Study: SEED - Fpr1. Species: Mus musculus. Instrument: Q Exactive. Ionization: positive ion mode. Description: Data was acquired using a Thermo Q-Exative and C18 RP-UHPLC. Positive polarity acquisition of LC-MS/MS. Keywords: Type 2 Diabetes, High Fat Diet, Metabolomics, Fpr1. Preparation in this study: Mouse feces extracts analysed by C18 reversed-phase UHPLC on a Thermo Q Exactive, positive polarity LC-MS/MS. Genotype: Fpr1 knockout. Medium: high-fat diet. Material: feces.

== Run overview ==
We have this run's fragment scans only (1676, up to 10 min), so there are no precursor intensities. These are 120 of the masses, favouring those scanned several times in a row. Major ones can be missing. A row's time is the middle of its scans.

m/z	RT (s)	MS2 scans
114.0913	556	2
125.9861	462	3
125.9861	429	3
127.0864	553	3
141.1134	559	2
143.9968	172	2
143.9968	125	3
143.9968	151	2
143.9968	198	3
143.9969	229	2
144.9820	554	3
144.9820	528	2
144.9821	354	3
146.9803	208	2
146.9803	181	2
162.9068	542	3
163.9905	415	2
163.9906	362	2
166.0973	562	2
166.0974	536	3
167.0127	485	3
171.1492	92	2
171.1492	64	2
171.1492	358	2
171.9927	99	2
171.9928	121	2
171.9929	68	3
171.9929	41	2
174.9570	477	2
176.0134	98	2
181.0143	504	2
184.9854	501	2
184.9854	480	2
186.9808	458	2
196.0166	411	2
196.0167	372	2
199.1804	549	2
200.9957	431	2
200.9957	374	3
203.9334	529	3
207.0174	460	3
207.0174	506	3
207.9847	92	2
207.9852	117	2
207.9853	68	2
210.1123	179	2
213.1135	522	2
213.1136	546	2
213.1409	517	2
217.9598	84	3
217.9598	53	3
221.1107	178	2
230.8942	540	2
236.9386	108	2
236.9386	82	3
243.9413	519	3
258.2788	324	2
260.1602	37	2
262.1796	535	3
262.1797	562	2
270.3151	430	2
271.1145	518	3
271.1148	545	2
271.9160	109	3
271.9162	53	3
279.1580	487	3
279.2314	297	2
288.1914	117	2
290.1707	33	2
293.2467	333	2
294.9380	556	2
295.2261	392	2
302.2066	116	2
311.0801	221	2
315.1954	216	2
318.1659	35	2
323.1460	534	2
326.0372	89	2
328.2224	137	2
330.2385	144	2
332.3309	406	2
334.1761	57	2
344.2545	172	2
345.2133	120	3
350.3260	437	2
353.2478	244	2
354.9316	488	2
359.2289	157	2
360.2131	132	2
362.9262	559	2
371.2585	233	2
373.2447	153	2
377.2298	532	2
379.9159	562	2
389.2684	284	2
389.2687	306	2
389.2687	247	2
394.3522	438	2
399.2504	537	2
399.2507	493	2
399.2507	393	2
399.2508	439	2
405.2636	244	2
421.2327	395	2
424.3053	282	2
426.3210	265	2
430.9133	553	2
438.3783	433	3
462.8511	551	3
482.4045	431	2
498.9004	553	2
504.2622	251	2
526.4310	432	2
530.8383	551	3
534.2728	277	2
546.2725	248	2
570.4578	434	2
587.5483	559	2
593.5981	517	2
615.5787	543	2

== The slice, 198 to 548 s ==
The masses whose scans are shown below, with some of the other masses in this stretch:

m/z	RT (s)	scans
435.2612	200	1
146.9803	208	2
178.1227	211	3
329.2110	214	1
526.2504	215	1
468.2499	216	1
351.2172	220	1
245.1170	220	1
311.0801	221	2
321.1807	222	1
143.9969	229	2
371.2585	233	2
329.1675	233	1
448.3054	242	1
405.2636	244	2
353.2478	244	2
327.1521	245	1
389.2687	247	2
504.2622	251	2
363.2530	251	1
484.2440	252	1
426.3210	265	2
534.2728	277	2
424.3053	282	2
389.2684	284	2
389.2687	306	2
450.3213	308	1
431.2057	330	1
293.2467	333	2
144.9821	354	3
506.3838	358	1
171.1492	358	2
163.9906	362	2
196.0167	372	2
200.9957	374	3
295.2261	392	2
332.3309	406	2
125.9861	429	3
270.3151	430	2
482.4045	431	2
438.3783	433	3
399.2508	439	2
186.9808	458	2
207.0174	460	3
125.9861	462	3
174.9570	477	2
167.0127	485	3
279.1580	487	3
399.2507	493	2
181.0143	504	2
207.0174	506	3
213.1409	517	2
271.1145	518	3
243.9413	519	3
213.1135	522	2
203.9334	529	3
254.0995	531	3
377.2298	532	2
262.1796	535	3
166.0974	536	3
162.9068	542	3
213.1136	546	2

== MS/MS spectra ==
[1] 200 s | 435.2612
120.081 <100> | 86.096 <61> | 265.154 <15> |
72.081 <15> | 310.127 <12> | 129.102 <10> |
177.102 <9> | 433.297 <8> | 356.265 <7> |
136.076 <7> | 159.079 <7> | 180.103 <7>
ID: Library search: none. No confident formula. Fragments with one fitting formula: 136.076 C8H10NO+, 129.102 C6H13N2O+, 120.081 C8H10N+, 86.096 C5H12N+, 72.081 C4H10N+. Commonly read as 120.081 (phenylalanine immonium), 86.096 (leucine or isoleucine immonium), though other structures fit.

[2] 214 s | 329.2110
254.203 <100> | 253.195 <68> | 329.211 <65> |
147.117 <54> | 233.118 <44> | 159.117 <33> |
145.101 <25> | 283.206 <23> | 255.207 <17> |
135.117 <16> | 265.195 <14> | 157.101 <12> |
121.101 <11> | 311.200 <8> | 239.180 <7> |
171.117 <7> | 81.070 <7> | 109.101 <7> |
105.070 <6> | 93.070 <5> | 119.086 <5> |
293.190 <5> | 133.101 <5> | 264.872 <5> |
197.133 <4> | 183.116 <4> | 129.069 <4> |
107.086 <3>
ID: The ion is C21H29O3+. Estimated probability 1.00. Class: Steroids and steroid derivatives.
Peaks:
  329.211 precursor
  311.200 C21H27O2+ loss of H2O
  293.190 C21H25O+ loss of 2 H2O
  283.206 C20H27O+ loss of CH2O2
  265.195 C20H25+ loss of CH2O2 + H2O
  254.203 C19H26+•
  253.195 C19H25+ loss of C2H4O3
  239.180 C18H23+ loss of C3H6O3
  233.118 C14H17O3+ loss of C7H12
  197.133 C15H17+
  183.116 C14H15+
  171.117 C13H15+
  159.117 C12H15+
  157.101 C12H13+
  147.117 C11H15+
  145.101 C11H13+
  135.117 C10H15+
  133.101 C10H13+
  121.101 C9H13+
  119.086 C9H11+
  109.101 C8H13+
  105.070 C8H9+
  93.070 C7H9+
  81.070 C6H9+

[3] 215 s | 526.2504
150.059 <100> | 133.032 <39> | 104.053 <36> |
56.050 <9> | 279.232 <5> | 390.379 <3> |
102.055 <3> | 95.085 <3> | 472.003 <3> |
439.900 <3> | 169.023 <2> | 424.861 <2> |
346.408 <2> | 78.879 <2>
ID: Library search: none. Tentative formulas, best first: C23H44NO8S2+, score 0.10. Fragments with one fitting formula: 56.050 C3H6N+.

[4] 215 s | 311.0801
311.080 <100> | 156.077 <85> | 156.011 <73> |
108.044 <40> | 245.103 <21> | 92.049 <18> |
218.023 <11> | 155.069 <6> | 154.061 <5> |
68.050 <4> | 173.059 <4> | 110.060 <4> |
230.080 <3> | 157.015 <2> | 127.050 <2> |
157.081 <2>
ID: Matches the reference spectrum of Sulfadimethoxine. Formula C12H14N4O4S, ion [M+H]+, structure COc1cc(NS(=O)(=O)c2ccc(N)cc2)nc(OC)n1. The spectrum does not separate it from Sulfadoxine (COc1ncnc(NS(=O)(=O)c2ccc(N)cc2)c1OC). Belongs to Benzenoids / Benzene and substituted derivatives.
Peaks:
  311.080 precursor
  245.103 C12H13N4O2+ loss of H2O2S
  218.023 C6H8N3O4S+ loss of C6H7N
  156.077 C6H10N3O2+
  156.011 C6H6NO2S+
  154.061 C6H8N3O2+
  127.050 C5H7N2O2+
  110.060 C6H8NO+
  108.044 C6H6NO+
  92.049 C6H6N+

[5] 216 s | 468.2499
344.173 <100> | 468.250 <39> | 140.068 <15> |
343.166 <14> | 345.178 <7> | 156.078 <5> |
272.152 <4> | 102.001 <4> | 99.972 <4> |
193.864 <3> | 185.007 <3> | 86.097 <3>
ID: The ion is C26H34N3O5+. May be an in-source fragment. Estimated probability 0.90.
Peaks:
  468.250 precursor
  344.173 C19H24N2O4+•
  343.166 C19H23N2O4+

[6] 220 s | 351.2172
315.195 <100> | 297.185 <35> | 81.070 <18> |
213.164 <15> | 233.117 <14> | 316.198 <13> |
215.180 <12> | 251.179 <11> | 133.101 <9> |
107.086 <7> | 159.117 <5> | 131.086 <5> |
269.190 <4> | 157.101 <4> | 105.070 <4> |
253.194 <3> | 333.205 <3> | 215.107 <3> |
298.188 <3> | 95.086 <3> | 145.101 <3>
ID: The ion is C20H31O5+. Estimated probability 1.00.
Peaks:
  315.195 C20H27O3+ loss of 2 H2O
  297.185 C20H25O2+ loss of 3 H2O
  269.190 C19H25O+
  251.179 C19H23+
  233.117 C14H17O3+
  215.180 C16H23+
  213.164 C16H21+
  159.117 C12H15+
  157.101 C12H13+
  133.101 C10H13+
  131.086 C10H11+
  107.086 C8H11+
  81.070 C6H9+

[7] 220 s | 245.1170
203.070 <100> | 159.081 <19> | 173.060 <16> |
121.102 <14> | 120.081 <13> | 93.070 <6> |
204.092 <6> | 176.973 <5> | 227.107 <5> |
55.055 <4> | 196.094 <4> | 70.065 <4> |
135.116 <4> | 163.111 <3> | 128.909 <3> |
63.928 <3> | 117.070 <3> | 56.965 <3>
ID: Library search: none. Tentative formulas, best first: C15H17O3+, score 0.95. If C15H17O3+: assigned product ions: 227.107 C15H15O2+, 203.070 C12H11O3+, 173.060 C11H9O2+, 159.081 C11H11O+, 121.102 C9H13+, 93.070 C7H9+, 55.055 C4H7+. Neutral losses: C3H6 to 203.070.

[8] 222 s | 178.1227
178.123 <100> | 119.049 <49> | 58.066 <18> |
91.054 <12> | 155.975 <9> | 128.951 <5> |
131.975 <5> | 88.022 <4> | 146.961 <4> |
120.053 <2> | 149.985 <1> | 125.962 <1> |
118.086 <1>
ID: The ion is C11H16NO+. Estimated probability 1.00.
Chance of each structure for C11H16NO [M]+:
  (2-formylphenyl)methyl-trimethylazanium, C[N+](C)(C)Cc1ccccc1C=O, p=28%
  trimethyl(phenacyl)azanium, C[N+](C)(C)CC(=O)c1ccccc1, p=17%
  (3-formylphenyl)methyl-trimethylazanium, C[N+](C)(C)Cc1cccc(C=O)c1, p=11%
  (4-formylphenyl)methyl-trimethylazanium, C[N+](C)(C)Cc1ccc(C=O)cc1, p=7%
  none of these, p=37%
Peaks:
  178.123 precursor
  119.049 C8H7O+ loss of C3H9N
  91.054 C7H7+ loss of C4H9NO
  58.066 C3H8N+

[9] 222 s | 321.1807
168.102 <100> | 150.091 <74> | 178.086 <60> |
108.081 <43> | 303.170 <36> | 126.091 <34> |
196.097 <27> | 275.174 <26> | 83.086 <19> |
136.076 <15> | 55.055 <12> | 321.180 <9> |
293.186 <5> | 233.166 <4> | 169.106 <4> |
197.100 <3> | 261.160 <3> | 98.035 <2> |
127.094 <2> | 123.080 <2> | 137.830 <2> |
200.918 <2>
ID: Likely formula C17H24N2O4 ([M+H]+, ion C17H25N2O4+). Estimated probability 0.92.
Peaks:
  321.180 precursor
  303.170 C17H23N2O3+ loss of H2O
  293.186 C16H25N2O3+ loss of CO
  275.174 C16H23N2O2+ loss of CH2O2
  233.166 C14H21N2O+ loss of C3H4O3
  196.097 C10H14NO3+
  178.086 C10H12NO2+
  168.102 C9H14NO2+
  150.091 C9H12NO+
  136.076 C8H10NO+
  126.091 C7H12NO+
  108.081 C7H10N+
  83.086 C6H11+
  55.055 C4H7+

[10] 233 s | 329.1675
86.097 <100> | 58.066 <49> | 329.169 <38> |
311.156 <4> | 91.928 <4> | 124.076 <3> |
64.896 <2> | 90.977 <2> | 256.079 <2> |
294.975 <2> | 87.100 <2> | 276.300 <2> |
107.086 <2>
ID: Likely formula C19H24N2OS ([M+H]+, ion C19H25N2OS+). Estimated probability 0.73. Class: Benzothiazines.
Chance of each structure for C19H24N2OS [M+H]+:
  1-[10-[3-(dimethylamino)propyl]phenothiazin-2-yl]ethanol, CC(O)c1ccc2c(c1)N(CCCN(C)C)c1ccccc1S2, p=10%
  1-[10-[3-(dimethylamino)propyl]phenothiazin-3-yl]ethanol, CC(O)c1ccc2c(c1)Sc1ccccc1N2CCCN(C)C, p=5%
  Levomepromazine, COc1ccc2c(c1)N(CC(C)CN(C)C)c1ccccc1S2, p=3%
  none of these, p=82%
Peaks:
  329.169 precursor
  86.097 C5H12N+
  58.066 C3H8N+

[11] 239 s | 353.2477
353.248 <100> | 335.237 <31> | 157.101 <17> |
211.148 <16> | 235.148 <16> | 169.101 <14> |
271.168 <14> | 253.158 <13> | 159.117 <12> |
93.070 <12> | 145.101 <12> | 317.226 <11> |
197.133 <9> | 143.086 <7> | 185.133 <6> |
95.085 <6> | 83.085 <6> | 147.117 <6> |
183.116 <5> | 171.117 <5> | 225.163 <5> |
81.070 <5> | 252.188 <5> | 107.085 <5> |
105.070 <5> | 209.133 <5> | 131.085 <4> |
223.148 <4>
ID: The ion is C24H33O2+. Estimated probability 0.99. Class: Steroids and steroid derivatives. May be an in-source fragment.
Peaks:
  353.248 precursor
  335.237 C24H31O+ loss of H2O
  317.226 C24H29+ loss of 2 H2O
  271.168 C18H23O2+ loss of C6H10
  253.158 C18H21O+
  252.188 C19H24+•
  235.148 C18H19+
  225.163 C17H21+
  223.148 C17H19+
  211.148 C16H19+
  209.133 C16H17+
  197.133 C15H17+
  185.133 C14H17+
  183.116 C14H15+
  171.117 C13H15+
  169.101 C13H13+
  159.117 C12H15+
  157.101 C12H13+
  147.117 C11H15+
  145.101 C11H13+
  143.086 C11H11+
  131.085 C10H11+
  107.085 C8H11+
  105.070 C8H9+
  95.085 C7H11+
  93.070 C7H9+
  83.085 C6H11+
  81.070 C6H9+

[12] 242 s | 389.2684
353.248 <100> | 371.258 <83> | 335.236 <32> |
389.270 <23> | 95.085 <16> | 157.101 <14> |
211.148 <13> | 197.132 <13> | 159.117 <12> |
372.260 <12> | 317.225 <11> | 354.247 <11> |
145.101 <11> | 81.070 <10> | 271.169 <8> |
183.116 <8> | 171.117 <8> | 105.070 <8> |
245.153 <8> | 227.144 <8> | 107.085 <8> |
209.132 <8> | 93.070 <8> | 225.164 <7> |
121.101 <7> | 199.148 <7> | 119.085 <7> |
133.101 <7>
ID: The ion is C24H37O4+. Estimated probability 1.00. Class: Steroids and steroid derivatives.
Peaks:
  389.270 precursor
  371.258 C24H35O3+ loss of H2O
  353.248 C24H33O2+ loss of 2 H2O
  335.236 C24H31O+ loss of 3 H2O
  271.169 C18H23O2+
  245.153 C16H21O2+
  227.144 C16H19O+
  225.164 C17H21+
  211.148 C16H19+
  209.132 C16H17+
  199.148 C15H19+
  197.132 C15H17+
  183.116 C14H15+
  171.117 C13H15+
  159.117 C12H15+
  157.101 C12H13+
  145.101 C11H13+
  133.101 C10H13+
  121.101 C9H13+
  119.085 C9H11+
  107.085 C8H11+
  105.070 C8H9+
  95.085 C7H11+
  93.070 C7H9+
  81.070 C6H9+

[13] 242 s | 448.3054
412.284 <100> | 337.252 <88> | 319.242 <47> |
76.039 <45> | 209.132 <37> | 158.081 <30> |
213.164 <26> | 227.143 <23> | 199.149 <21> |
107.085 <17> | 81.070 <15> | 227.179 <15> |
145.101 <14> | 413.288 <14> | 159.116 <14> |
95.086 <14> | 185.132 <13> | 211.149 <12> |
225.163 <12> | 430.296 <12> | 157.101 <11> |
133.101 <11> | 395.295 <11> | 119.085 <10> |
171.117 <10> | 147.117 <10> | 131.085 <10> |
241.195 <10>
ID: The ion is C26H42NO5+. Estimated probability 1.00. Class: Steroids and steroid derivatives.
Peaks:
  430.296 C26H40NO4+ loss of H2O
  412.284 C26H38NO3+ loss of 2 H2O
  337.252 C24H33O+
  319.242 C24H31+
  241.195 C18H25+
  227.179 C17H23+
  227.143 C16H19O+
  225.163 C17H21+
  213.164 C16H21+
  211.149 C16H19+
  209.132 C16H17+
  199.149 C15H19+
  185.132 C14H17+
  171.117 C13H15+
  159.116 C12H15+
  158.081 C7H12NO3+
  157.101 C12H13+
  147.117 C11H15+
  145.101 C11H13+
  133.101 C10H13+
  131.085 C10H11+
  119.085 C9H11+
  107.085 C8H11+
  95.086 C7H11+
  81.070 C6H9+
  76.039 C2H6NO2+

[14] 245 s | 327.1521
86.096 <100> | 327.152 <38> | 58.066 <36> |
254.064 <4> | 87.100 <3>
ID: [M+H]+ of Acepromazine (C19H22N2OS); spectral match. O=C(C)c1ccc2c(c1)N(CCCN(C)C)c1ccccc1S2 Isomers are not excluded. Belongs to Benzothiazines.
Peaks:
  327.152 precursor
  254.064 C15H12NOS+ (piece *CN1c2ccccc2Sc2ccc(C(C)=O)cc21)
  86.096 C5H12N+ (piece *CCCN(C)C)
  58.066 C3H8N+ dimethyliminium

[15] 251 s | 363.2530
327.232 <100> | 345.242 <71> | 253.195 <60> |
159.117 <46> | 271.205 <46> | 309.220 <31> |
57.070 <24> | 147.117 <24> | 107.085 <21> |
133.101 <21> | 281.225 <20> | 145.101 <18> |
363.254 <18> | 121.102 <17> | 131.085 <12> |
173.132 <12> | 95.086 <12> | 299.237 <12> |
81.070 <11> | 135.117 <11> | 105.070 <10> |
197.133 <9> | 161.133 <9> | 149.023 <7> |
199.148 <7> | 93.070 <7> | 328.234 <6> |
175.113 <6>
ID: Likely formula C22H34O4 ([M+H]+, ion C22H35O4+). Estimated probability 0.83. Class: Steroids and steroid derivatives.
Chance of each structure:
  Dinorhyocholic acid, CC(C(=O)O)C1CCC2C3C(O)C(O)C4CC(O)CCC4(C)C3CCC12C as [M+H-H2O]+, p=12%
  CC1C(=O)OC2CC3C4CCC5CC(O)C(O)CC5(C)C4CCC3(C)C21 as [M+H]+, p=9%
  CC(C(=O)O)C1CCC2C3CCC4CC(O)CCC4(C)C3C(=O)CC12C as [M+H]+, p=8%
  Dinoravicholic acid, CC(C(=O)O)C1C(O)CC2C3C(O)CC4CC(O)CCC4(C)C3CCC21C as [M+H-H2O]+, p=7%
  none of these, p=64%
Peaks:
  363.254 precursor
  345.242 C22H33O3+ loss of H2O
  327.232 C22H31O2+ loss of 2 H2O
  309.220 C22H29O+ loss of 3 H2O
  299.237 C21H31O+ loss of CH2O2 + H2O
  271.205 C19H27O+ loss of C3H8O3
  253.195 C19H25+
  199.148 C15H19+
  197.133 C15H17+
  175.113 C12H15O+
  173.132 C13H17+
  161.133 C12H17+
  159.117 C12H15+
  149.023 C8H5O3+
  147.117 C11H15+
  145.101 C11H13+
  135.117 C10H15+
  133.101 C10H13+
  131.085 C10H11+
  121.102 C9H13+
  107.085 C8H11+
  105.070 C8H9+
  95.086 C7H11+
  93.070 C7H9+
  81.070 C6H9+
  57.070 C4H9+

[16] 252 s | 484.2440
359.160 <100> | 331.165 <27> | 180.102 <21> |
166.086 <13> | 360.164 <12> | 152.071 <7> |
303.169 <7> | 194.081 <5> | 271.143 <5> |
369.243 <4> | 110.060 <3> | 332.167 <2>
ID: Likely formula C26H33N3O6 ([M+H]+, ion C26H34N3O6+). Estimated probability 0.94. Class: Tetrapyrroles and derivatives.
Peaks:
  369.243 C24H33O3+
  359.160 C19H23N2O5+
  331.165 C18H23N2O4+
  303.169 C17H23N2O3+
  271.143 C16H19N2O2+
  194.081 C10H12NO3+
  180.102 C10H14NO2+
  166.086 C9H12NO2+
  152.071 C8H10NO2+

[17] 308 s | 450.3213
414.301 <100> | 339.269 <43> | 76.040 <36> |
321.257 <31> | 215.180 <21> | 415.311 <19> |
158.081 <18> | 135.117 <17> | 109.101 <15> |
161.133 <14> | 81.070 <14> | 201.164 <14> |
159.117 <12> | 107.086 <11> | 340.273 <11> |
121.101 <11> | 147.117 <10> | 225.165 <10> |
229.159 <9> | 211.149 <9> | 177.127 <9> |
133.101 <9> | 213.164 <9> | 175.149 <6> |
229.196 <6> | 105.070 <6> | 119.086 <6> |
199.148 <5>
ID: [M+H]+ of Glycoursodeoxycholic acid (C26H43NO5); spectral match. C(=O)(O)CNC(=O)CCC(C)C1CCC2C3C(O)CC4CC(O)CCC4(C)C3CCC12C The spectrum does not separate it from glycodeoxycholic acid (CC(CCC(=O)NCC(=O)O)C1CCC2C3CCC4CC(O)CCC4(C)C3CC(O)C12C). (Lipids and lipid-like molecules / Steroids and steroid derivatives).
Peaks:
  414.301 C26H40NO3+ loss of 2 H2O
  339.269 C24H35O+
  321.257 C24H33+
  229.159 C16H21O+
  225.165 C17H21+
  215.180 C16H23+
  213.164 C16H21+
  211.149 C16H19+
  201.164 C15H21+
  199.148 C15H19+
  177.127 C12H17O+
  175.149 C13H19+
  161.133 C12H17+
  159.117 C12H15+
  158.081 C7H12NO3+
  147.117 C11H15+
  135.117 C10H15+
  133.101 C10H13+
  121.101 C9H13+
  119.086 C9H11+
  109.101 C8H13+
  107.086 C8H11+
  105.070 C8H9+
  81.070 C6H9+
  76.040 C2H6NO2+

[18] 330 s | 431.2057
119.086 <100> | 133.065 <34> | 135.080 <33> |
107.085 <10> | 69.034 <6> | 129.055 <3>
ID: Ion formula probably C24H31O7+. Estimated probability 0.58.
Peaks:
  135.080 C9H11O+
  133.065 C9H9O+
  119.086 C9H11+
  107.085 C8H11+
  69.034 C4H5O+

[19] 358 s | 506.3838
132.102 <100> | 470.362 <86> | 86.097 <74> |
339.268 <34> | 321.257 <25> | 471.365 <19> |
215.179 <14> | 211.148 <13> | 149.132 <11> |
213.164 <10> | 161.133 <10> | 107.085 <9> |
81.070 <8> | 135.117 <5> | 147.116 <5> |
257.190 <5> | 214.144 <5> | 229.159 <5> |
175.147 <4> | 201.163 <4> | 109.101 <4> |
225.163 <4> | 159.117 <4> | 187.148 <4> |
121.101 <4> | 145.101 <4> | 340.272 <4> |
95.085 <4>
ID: Likely formula C30H51NO5 ([M+H]+, ion C30H52NO5+). Estimated probability 0.99. Class: Steroids and steroid derivatives.
Chance of each structure for C30H51NO5 [M+H]+:
  leucinodeoxycholic acid, CC(C)CC(NC(=O)CCC(C)C1CCC2C3CCC4CC(O)CCC4(C)C3CC(O)C12C)C(=O)O, p=49%
  Ile-DCA, CCC(C)C(NC(=O)CCC(C)C1CCC2C3CCC4CC(O)CCC4(C)C3CC(O)C12C)C(=O)O, p=11%
  Leucine conjugated chenodeoxycholic acid, CC(C)CC(NC(=O)CCC(C)C1CCC2C3C(O)CC4CC(O)CCC4(C)C3CCC12C)C(=O)O, p=3%
  none of these, p=37%
Peaks:
  470.362 C30H48NO3+ loss of 2 H2O
  257.190 C18H25O+
  229.159 C16H21O+
  225.163 C17H21+
  215.179 C16H23+
  214.144 C11H20NO3+
  213.164 C16H21+
  211.148 C16H19+
  201.163 C15H21+
  175.147 C13H19+
  161.133 C12H17+
  149.132 C11H17+
  147.116 C11H15+
  135.117 C10H15+
  132.102 C6H14NO2+
  109.101 C8H13+
  107.085 C8H11+
  86.097 C5H12N+
  81.070 C6H9+

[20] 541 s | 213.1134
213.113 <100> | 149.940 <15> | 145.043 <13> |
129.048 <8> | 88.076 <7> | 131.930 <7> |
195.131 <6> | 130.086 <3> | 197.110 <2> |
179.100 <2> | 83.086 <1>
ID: Ion formula probably C12H13N4+. A better scan would help confirm this.

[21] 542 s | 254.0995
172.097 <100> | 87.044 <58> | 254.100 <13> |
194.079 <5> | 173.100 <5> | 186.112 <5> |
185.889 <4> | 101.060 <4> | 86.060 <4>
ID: Tentatively 2-[acetyl(2-acetyloxyethyl)amino]ethyl acetate, CC(=O)OCCN(CCOC(C)=O)C(C)=O (C10H17NO5, [M+Na]+). Estimated probability 0.65. Class: Carboxylic acids and derivatives.
Chance of each structure for C10H17NO5 [M+Na]+:
  2-[acetyl(2-acetyloxyethyl)amino]ethyl acetate, CC(=O)OCCN(CCOC(C)=O)C(C)=O, p=65%
  none of these, p=35%
Peaks:
  254.100 precursor
  194.079 C8H13NNaO3+ loss of C2H4O2
  186.112 C9H16NO3+ loss of CHNaO2
  172.097 C8H14NO3+ loss of C2H3NaO2
  87.044 C4H7O2+

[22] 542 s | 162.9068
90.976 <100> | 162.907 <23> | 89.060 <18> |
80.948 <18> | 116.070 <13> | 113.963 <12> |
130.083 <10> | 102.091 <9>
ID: Reads as inorganic or metal-containing ion. Estimated probability 0.80.

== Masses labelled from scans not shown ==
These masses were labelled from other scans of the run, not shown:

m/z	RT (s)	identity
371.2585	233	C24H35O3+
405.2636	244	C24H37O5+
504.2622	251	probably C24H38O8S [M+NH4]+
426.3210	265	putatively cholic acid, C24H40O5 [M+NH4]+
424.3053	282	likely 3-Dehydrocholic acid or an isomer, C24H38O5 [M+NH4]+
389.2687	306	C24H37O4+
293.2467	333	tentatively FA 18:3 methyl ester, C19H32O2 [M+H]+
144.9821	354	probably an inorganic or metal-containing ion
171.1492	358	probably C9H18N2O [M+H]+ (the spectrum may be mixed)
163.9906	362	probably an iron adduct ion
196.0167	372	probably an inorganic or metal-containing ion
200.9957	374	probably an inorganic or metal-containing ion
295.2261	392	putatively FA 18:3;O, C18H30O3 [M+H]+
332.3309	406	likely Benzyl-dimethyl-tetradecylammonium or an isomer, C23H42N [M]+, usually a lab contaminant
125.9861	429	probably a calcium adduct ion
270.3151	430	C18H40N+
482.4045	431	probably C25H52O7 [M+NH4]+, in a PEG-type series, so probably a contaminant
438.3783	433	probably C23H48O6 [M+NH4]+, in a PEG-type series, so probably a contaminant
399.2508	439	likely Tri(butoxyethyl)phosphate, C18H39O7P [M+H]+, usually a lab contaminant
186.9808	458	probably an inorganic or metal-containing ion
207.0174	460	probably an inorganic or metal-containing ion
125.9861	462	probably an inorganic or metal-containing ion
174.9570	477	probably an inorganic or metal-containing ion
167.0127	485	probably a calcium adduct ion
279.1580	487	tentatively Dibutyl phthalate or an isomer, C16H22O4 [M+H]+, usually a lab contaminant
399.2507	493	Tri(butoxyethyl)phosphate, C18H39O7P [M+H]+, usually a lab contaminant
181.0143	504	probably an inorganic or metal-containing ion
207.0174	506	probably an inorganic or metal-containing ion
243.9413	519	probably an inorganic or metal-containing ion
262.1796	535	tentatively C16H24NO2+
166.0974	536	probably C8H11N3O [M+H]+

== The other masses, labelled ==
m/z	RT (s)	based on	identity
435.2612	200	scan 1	not assigned
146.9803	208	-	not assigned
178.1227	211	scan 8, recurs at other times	C11H16NO+ (perhaps background, or a peak's tail)
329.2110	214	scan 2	C21H29O3+
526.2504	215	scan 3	not assigned
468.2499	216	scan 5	probably C26H34N3O5+
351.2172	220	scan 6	C20H31O5+
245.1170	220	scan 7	not assigned
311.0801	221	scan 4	putatively Sulfadimethoxine or an isomer, C12H14N4O4S [M+H]+, often an added standard
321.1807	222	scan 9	probably C17H24N2O4 [M+H]+
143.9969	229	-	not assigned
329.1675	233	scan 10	probably C19H24N2OS [M+H]+
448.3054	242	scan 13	C26H42NO5+
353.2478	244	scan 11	C24H33O2+
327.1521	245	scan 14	putatively Acepromazine, C19H22N2OS [M+H]+
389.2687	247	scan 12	C24H37O4+
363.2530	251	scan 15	probably C22H34O4 [M+H]+
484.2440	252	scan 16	probably C26H33N3O6 [M+H]+
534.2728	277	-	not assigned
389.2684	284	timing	probably [M+H-H2O]+ of the molecule that gives 424.3053 (likely 3-Dehydrocholic acid or an isomer)
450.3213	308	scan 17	putatively Glycoursodeoxycholic acid or an isomer, C26H43NO5 [M+H]+
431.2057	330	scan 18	tentatively C24H31O7+
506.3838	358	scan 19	probably C30H51NO5 [M+H]+
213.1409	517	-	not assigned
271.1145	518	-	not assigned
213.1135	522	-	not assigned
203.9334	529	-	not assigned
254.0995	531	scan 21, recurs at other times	tentatively 2-[acetyl(2-acetyloxyethyl)amino]ethyl acetate, C10H17NO5 [M+Na]+, usually a lab contaminant (perhaps background, or a peak's tail)
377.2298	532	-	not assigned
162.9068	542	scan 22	probably an inorganic or metal-containing ion
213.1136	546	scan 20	tentatively C12H13N4+

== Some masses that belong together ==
- At 282 s, 2 masses probably come from one molecule, likely 3-Dehydrocholic acid or an isomer (C24H38O5): 424.3053 [M+NH4]+ and 389.2684 [M+H-H2O]+.